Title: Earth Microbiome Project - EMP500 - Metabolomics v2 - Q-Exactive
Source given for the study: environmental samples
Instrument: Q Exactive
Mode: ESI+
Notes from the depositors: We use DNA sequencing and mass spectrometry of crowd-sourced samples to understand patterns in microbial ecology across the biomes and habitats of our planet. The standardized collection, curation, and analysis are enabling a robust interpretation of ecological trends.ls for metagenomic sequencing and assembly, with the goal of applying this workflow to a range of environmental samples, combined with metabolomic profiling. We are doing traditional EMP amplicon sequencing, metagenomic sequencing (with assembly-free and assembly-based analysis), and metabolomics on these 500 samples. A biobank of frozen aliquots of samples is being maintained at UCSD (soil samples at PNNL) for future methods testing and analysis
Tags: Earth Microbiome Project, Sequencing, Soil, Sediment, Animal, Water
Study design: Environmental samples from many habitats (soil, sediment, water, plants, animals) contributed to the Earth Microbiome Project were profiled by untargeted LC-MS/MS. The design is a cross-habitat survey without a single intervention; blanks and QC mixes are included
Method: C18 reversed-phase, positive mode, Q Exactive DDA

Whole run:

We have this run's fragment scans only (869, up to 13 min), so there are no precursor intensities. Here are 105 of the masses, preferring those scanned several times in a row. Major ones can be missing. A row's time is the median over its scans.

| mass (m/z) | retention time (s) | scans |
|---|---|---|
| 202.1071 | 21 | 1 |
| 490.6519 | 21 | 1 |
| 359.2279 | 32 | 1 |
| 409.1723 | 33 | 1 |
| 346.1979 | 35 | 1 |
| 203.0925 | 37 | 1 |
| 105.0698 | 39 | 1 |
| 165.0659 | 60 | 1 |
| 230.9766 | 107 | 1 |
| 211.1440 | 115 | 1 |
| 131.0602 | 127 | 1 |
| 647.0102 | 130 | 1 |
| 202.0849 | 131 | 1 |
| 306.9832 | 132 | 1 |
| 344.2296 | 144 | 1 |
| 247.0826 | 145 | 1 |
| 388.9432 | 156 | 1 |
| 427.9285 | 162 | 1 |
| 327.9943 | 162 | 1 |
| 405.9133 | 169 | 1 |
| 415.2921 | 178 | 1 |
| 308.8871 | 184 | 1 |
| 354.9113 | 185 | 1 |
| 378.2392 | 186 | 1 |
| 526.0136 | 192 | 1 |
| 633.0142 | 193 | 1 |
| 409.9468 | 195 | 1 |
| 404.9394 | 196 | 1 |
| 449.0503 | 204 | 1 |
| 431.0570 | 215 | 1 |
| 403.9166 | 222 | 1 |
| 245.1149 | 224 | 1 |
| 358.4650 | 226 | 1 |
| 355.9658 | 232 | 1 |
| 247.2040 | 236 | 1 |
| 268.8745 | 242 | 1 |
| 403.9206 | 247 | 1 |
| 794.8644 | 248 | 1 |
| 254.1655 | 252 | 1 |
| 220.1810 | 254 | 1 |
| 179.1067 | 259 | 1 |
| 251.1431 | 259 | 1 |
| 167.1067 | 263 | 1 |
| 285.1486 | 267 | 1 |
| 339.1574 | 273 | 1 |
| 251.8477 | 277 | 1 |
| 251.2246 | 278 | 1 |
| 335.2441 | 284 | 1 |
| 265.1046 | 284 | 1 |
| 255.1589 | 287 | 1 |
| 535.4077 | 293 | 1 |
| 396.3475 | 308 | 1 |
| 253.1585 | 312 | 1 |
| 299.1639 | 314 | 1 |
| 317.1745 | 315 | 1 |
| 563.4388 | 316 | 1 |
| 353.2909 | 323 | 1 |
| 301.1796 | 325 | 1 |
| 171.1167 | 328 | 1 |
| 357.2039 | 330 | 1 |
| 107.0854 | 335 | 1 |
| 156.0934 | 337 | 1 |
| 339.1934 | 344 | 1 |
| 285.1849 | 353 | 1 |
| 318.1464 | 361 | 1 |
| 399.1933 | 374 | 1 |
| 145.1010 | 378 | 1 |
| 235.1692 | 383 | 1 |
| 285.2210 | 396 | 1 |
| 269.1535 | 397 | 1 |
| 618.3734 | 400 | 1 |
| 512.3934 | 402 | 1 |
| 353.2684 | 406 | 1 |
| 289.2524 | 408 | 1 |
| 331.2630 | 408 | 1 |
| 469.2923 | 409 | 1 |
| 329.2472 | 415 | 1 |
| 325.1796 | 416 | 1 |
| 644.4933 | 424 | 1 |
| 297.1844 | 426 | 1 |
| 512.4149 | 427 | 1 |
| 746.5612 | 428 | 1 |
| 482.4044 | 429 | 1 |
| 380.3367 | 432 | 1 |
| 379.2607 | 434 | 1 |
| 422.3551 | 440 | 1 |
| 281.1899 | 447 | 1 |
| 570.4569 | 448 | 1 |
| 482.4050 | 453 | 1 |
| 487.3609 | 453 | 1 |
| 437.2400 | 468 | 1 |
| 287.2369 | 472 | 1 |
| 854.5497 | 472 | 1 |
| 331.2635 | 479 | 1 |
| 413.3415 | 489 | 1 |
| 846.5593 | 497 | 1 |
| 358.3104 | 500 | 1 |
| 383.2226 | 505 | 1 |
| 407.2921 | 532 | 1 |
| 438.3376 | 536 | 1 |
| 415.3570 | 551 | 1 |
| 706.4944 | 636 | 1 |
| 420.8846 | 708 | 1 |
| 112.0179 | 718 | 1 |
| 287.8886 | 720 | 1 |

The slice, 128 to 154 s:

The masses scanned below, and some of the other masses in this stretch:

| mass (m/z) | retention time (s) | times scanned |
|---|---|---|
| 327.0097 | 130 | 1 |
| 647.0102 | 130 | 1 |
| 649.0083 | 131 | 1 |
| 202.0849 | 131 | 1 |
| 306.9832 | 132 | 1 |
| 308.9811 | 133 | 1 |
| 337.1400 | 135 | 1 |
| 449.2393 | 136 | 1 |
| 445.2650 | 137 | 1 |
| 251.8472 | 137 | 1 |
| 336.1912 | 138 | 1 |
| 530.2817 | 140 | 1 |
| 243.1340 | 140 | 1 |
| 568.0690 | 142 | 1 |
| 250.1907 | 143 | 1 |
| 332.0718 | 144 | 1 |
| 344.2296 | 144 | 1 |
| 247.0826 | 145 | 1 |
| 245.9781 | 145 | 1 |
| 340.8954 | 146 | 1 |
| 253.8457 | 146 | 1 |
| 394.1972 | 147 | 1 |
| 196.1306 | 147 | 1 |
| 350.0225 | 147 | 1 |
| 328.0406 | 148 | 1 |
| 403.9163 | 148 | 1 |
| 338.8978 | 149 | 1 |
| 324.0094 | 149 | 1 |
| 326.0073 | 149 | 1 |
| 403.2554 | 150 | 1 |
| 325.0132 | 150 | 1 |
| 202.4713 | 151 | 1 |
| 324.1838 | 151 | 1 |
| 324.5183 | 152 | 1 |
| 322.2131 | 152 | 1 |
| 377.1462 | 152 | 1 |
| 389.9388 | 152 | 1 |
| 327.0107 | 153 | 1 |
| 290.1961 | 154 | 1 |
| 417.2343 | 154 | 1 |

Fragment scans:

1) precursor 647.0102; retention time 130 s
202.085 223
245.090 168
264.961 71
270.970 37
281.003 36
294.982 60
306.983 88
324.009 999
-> Ion formula C22H21Br2N10O4+; adduct and structure open. Likely class: Pyrroloazepines.
Fragment ions:
  202.085 C10H10N4O+•
  245.090 C11H11N5O2+•
  264.961 C10H6BrN2O2+
  294.982 C10H8BrN4O2+
  306.983 C11H8BrN4O2+
  324.009 C11H11BrN5O2+

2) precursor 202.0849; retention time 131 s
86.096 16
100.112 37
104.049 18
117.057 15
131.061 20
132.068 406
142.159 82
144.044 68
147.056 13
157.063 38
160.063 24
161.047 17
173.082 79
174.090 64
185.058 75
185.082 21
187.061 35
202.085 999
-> Neutral losses: NH3 to 185.058, CO to 174.090. Small ions: 173.082 C9H9N4+, 131.061 C8H7N2+. Formula: undetermined. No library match.

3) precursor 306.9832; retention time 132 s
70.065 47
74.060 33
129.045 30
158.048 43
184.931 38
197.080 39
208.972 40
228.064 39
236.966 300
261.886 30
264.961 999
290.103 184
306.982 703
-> Tentative composition C11H8BrN4O2+. This ion alone may not settle the call.
Fragment ions:
  236.966 C9H6BrN2O+ (loss of C2H2N2O)
  264.961 C10H6BrN2O2+ (loss of CH2N2)
  306.982 C11H8BrN4O2+ (precursor)

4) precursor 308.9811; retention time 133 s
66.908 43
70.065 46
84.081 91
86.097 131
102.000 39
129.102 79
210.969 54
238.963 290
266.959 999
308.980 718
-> Small ions: 86.097 C5H12N+, 84.081 C5H10N+. Formula: undetermined. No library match.

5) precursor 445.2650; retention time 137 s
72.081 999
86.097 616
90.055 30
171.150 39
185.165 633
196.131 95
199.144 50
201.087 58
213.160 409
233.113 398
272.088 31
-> Likely formula C20H36N4O7 ([M+H]+, ion C20H37N4O7+).
Structure candidates for C20H36N4O7 [M+H]+, most likely first:
  CC(C)CC(N)C(=O)NC(C(=O)NC(C(=O)NC(CC(=O)O)C(=O)O)C(C)C)C(C)C (in silico) 0.09
  CC(C)CC(NC(=O)C(N)C(C)C)C(=O)NC(C(=O)NC(CC(=O)O)C(=O)O)C(C)C (in silico) 0.04
  none of these 0.87
Fragment ions:
  72.081 C4H10N+
  86.097 C5H12N+
  185.165 C10H21N2O+
  199.144 C10H19N2O2+
  201.087 C8H13N2O4+
  213.160 C11H21N2O2+
  233.113 C9H17N2O5+

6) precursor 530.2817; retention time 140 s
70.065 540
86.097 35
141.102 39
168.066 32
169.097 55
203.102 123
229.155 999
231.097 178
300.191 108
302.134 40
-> Likely formula C23H39N5O9 ([M+H]+, ion C23H40N5O9+). Likely class: Polypeptides.
Fragment ions:
  70.065 C4H8N+
  169.097 C8H13N2O2+
  203.102 C8H15N2O4+
  229.155 C11H21N2O3+
  231.097 C9H15N2O5+
  300.191 C14H26N3O4+

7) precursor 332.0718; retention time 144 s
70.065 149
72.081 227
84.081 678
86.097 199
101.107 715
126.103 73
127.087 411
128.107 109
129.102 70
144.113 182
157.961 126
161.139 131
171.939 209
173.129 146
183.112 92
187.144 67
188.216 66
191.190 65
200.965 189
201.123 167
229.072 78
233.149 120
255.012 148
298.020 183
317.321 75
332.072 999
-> Likely formula C11H18BrN5O2 ([M+H]+, ion C11H19BrN5O2+). Likely class: Carboxylic acids and derivatives.
Fragment ions:
  70.065 C4H8N+
  72.081 C4H10N+
  84.081 C5H10N+
  86.097 C5H12N+
  101.107 C5H13N2+
  126.103 C6H12N3+
  127.087 C6H11N2O+
  128.107 C7H14NO+
  129.102 C6H13N2O+
  144.113 C6H14N3O+ (loss of C5H5BrN2O)
  157.961 C5H5BrN+ (loss of C6H14N4O2)
  161.139 C6H17N4O+ (loss of C5H2BrNO)
  171.939 C5H3BrNO+ (loss of C6H16N4O)
  173.129 C8H17N2O2+ (loss of C3H2BrN3)
  183.112 C9H15N2O2+ (loss of C2H4BrN3)
  187.144 C9H19N2O2+ (loss of C2BrN3)
  200.965 C6H6BrN2O+ (loss of C5H13N3O)
  255.012 C10H12BrN2O+ (loss of CH7N3O)
  332.072 C11H19BrN5O2+ (precursor)

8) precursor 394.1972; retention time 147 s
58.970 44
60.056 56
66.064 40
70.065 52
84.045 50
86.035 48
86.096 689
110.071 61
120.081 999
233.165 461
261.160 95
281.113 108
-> Tentatively Ile-Phe-Asp, CCC(C)C(N)C(=O)NC(Cc1ccccc1)C(=O)NC(CC(=O)O)C(=O)O or a related isomer (C19H27N3O6, [M+H]+). Likely class: Carboxylic acids and derivatives.
Fragment ions:
  70.065 C4H8N+
  84.045 C4H6NO+
  86.096 C5H12N+
  110.071 C5H8N3+
  120.081 C8H10N+
  233.165 C14H21N2O+ (loss of C5H7NO5)
  261.160 C15H21N2O2+ (loss of C4H7NO4)
  281.113 C13H17N2O5+ (loss of C6H11NO)

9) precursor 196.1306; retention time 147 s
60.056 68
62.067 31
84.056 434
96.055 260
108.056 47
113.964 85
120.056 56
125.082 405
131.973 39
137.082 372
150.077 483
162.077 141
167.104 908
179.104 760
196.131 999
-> Tentative composition C7H14N7+.
Fragment ions:
  84.056 C3H6N3+ (loss of C4H8N4)
  96.055 C4H6N3+ (loss of C3H8N4)
  108.056 C5H6N3+ (loss of C2H8N4)
  125.082 C5H9N4+ (loss of C2H5N3)
  137.082 C6H9N4+ (loss of CH5N3)
  150.077 C6H8N5+ (loss of CH6N2)
  167.104 C6H11N6+ (loss of CH3N)
  179.104 C7H11N6+ (loss of NH3)
  196.131 C7H14N7+ (precursor)

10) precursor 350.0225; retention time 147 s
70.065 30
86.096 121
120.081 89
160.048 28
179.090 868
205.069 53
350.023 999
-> Likely formula C11H14BrN5O2 ([M+Na]+, ion C11H14BrN5NaO2+). This ion alone may not settle the call.
Fragment ions:
  86.096 C5H12N+
  120.081 C8H10N+
  179.090 C6H12N4NaO+ (loss of C5H2BrNO)
  205.069 C7H10N4NaO2+ (loss of C4H4BrN)
  350.023 C11H14BrN5NaO2+ (precursor)

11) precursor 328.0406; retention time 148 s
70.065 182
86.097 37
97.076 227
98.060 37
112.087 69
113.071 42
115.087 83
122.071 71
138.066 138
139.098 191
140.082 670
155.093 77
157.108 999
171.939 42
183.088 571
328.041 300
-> Elutes with scan 10, and the two masses fit one molecule, C11H14BrN5O2, as [M+Na]+ there and [M+H]+ here. That would make the ion C11H15BrN5O2+.
Structure candidates for C11H14BrN5O2 [M+H]+, most likely first:
  NC1=NC(CCCNC(=O)c2cc(Br)c[nH]2)C(=O)N1 (in silico) 0.17
  none of these 0.83
Fragment ions:
  70.065 C4H8N+
  97.076 C5H9N2+
  112.087 C5H10N3+
  113.071 C5H9N2O+
  115.087 C5H11N2O+
  122.071 C6H8N3+
  138.066 C6H8N3O+ (loss of C5H7BrN2O)
  139.098 C6H11N4+ (loss of C5H4BrNO2)
  140.082 C6H10N3O+ (loss of C5H5BrN2O)
  155.093 C6H11N4O+ (loss of C5H4BrNO)
  157.108 C6H13N4O+ (loss of C5H2BrNO)
  171.939 C5H3BrNO+ (loss of C6H12N4O)
  183.088 C7H11N4O2+ (loss of C4H4BrN)
  328.041 C11H15BrN5O2+ (precursor)

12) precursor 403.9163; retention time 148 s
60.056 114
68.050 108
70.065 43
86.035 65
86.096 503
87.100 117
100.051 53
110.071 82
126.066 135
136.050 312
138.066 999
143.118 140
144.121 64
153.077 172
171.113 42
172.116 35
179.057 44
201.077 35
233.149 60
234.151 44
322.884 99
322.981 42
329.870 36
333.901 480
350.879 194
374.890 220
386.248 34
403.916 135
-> Small ions: 153.077 C6H9N4O+, 143.118 C7H15N2O+, 138.066 C6H8N3O+, 126.066 C5H8N3O+, 110.071 C5H8N3+, 100.051 C3H6N3O+, 86.096 C5H12N+, 68.050 C4H6N+. Formula: undetermined. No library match.

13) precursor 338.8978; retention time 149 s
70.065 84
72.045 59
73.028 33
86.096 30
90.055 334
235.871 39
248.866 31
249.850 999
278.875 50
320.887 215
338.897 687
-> Tentative composition C8H9Br2N2O3+.
Structure candidates for C8H8Br2N2O3 [M+H]+, most likely first:
  3-[(4,5-dibromo-1H-pyrrole-2-carbonyl)amino]propanoic acid, O=C(O)CCNC(=O)c1cc(Br)c(Br)[nH]1 0.22
  O=C(O)CCNC(=O)c1[nH]cc(Br)c1Br (in silico) 0.07
  none of these 0.71
Fragment ions:
  70.065 C4H8N+
  72.045 C3H6NO+
  90.055 C3H8NO2+
  249.850 C5H2Br2NO+ (loss of C3H7NO2)
  278.875 C6H5Br2N2O+ (loss of C2H4O2)
  320.887 C8H7Br2N2O2+ (loss of H2O)
  338.897 C8H9Br2N2O3+ (precursor)

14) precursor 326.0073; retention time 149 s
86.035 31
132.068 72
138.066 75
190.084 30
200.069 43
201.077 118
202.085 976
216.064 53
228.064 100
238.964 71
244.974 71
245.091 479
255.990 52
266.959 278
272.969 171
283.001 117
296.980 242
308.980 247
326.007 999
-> Neutral losses: NH3 to 308.980, HNCO to 283.001. Formula: undetermined. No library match.

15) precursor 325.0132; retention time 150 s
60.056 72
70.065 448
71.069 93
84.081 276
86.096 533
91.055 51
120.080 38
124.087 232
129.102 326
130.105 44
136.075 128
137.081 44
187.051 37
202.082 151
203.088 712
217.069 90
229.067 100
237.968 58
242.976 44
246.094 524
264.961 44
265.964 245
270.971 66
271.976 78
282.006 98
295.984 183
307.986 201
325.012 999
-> Tentative composition C11H11BrN5O2+. What was isolated is the M+1 isotope of that ion.

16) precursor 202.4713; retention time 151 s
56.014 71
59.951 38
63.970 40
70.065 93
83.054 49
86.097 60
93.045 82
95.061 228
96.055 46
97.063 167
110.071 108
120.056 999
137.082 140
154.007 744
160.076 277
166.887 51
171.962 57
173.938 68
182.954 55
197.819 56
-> Formula: undetermined. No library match.

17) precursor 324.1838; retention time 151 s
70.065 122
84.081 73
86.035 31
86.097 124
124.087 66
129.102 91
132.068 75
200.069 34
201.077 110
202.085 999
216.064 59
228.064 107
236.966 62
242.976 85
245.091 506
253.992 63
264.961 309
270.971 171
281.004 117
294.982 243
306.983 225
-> Small ions: 129.102 C6H13N2O+, 124.087 C6H10N3+, 86.097 C5H12N+, 84.081 C5H10N+, 70.065 C4H8N+. Formula: undetermined. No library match.

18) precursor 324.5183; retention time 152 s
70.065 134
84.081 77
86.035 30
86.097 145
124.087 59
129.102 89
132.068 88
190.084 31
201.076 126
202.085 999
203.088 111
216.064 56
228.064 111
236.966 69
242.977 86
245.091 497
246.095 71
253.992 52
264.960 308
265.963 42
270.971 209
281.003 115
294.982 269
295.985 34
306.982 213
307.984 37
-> Small ions: 124.087 C6H10N3+, 86.097 C5H12N+, 84.081 C5H10N+, 70.065 C4H8N+. Formula: undetermined. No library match.

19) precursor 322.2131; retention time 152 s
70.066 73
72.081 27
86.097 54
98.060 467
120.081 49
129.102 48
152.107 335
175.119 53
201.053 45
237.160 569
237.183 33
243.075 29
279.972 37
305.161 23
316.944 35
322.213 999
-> Likely formula C17H27N3O3 ([M+H]+, ion C17H28N3O3+).
Fragment ions:
  70.066 C4H8N+
  72.081 C4H10N+
  86.097 C5H12N+
  98.060 C5H8NO+
  120.081 C8H10N+
  129.102 C6H13N2O+ (loss of C11H15NO2)
  152.107 C9H14NO+ (loss of C8H14N2O2)
  237.160 C13H21N2O2+ (loss of C4H7NO)
  322.213 C17H28N3O3+ (precursor)

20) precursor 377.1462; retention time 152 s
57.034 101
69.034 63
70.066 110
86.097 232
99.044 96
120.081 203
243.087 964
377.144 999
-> [M+H]+ of C17H20N4O6, probably Riboflavin, Cc1cc2nc3c(=O)[nH]c(=O)nc-3n(CC(O)C(O)C(O)CO)c2cc1C. Likely class: Pteridines and derivatives.
Structure candidates for C17H20N4O6 [M+H]+, most likely first:
  Riboflavin, Cc1cc2nc3c(=O)[nH]c(=O)nc-3n(CC(O)C(O)C(O)CO)c2cc1C 0.71
  Cc1cc2nc(-c3nnco3)c(=O)n(CC(O)C(O)C(O)CO)c2cc1C 0.08
  Cc1cccc2c1nc1c(=O)n(C)c(=O)nc-1n2CC(O)C(O)C(O)CO 0.07
  Cc1cc2nc3[nH]c(=O)n(CC(O)C(O)C(O)CO)c(=O)c3nc2cc1C 0.06
  none of these 0.08
Fragment ions:
  57.034 C3H5O+
  69.034 C4H5O+
  70.066 C4H8N+
  86.097 C5H12N+
  99.044 C5H7O2+
  120.081 C8H10N+
  377.144 C17H21N4O6+ (precursor)

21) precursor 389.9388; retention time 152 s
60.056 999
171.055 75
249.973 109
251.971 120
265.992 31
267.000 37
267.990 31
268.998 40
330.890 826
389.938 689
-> Candidate ion formulas, none certain: C11H9BrN3O6S+, score 0.22. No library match.

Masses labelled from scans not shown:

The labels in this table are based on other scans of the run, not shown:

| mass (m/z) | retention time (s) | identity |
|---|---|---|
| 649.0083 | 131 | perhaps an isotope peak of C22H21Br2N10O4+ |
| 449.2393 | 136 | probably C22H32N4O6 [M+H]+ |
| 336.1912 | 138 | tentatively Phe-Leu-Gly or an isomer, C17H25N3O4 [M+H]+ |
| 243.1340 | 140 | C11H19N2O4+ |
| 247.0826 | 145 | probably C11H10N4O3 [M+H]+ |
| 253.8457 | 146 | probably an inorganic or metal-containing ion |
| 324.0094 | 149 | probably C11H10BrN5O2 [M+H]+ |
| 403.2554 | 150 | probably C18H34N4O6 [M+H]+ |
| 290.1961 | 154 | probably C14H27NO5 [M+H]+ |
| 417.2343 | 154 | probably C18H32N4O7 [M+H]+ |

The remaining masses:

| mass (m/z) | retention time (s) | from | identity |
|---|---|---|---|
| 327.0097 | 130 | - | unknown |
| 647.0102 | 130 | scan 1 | C22H21Br2N10O4+ |
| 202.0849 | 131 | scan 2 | unknown |
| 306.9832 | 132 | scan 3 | tentatively C11H8BrN4O2+ |
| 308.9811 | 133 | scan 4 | unknown |
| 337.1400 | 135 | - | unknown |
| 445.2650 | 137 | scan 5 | probably C20H36N4O7 [M+H]+ |
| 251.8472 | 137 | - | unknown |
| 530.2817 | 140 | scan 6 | probably C23H39N5O9 [M+H]+ |
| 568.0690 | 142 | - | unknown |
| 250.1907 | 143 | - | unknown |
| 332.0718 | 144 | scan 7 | probably C11H18BrN5O2 [M+H]+ |
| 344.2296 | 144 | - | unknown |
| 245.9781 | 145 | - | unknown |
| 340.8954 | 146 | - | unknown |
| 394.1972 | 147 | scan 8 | tentatively Ile-Phe-Asp or an isomer, C19H27N3O6 [M+H]+ |
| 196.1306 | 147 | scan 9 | tentatively C7H14N7+ |
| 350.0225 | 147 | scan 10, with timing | probably [M+Na]+ of the molecule that gives 328.0406 (C11H14BrN5O2) |
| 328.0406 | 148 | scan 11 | probably C11H14BrN5O2 [M+H]+ |
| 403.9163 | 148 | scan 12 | unknown |
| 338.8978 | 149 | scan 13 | tentatively C8H9Br2N2O3+ |
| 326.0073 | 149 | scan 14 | unknown |
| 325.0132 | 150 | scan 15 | perhaps an isotope peak of C11H11BrN5O2+ |
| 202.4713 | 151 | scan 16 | unknown |
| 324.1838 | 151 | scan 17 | unknown |
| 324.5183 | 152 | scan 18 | unknown |
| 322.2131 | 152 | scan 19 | probably C17H27N3O3 [M+H]+ |
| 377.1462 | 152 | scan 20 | likely Riboflavin, C17H20N4O6 [M+H]+ |
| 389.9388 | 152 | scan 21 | unknown |
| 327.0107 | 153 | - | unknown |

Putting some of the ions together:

- At 148 s, 2 masses probably come from one molecule, C11H14BrN5O2: 328.0406 [M+H]+ and 350.0225 [M+Na]+.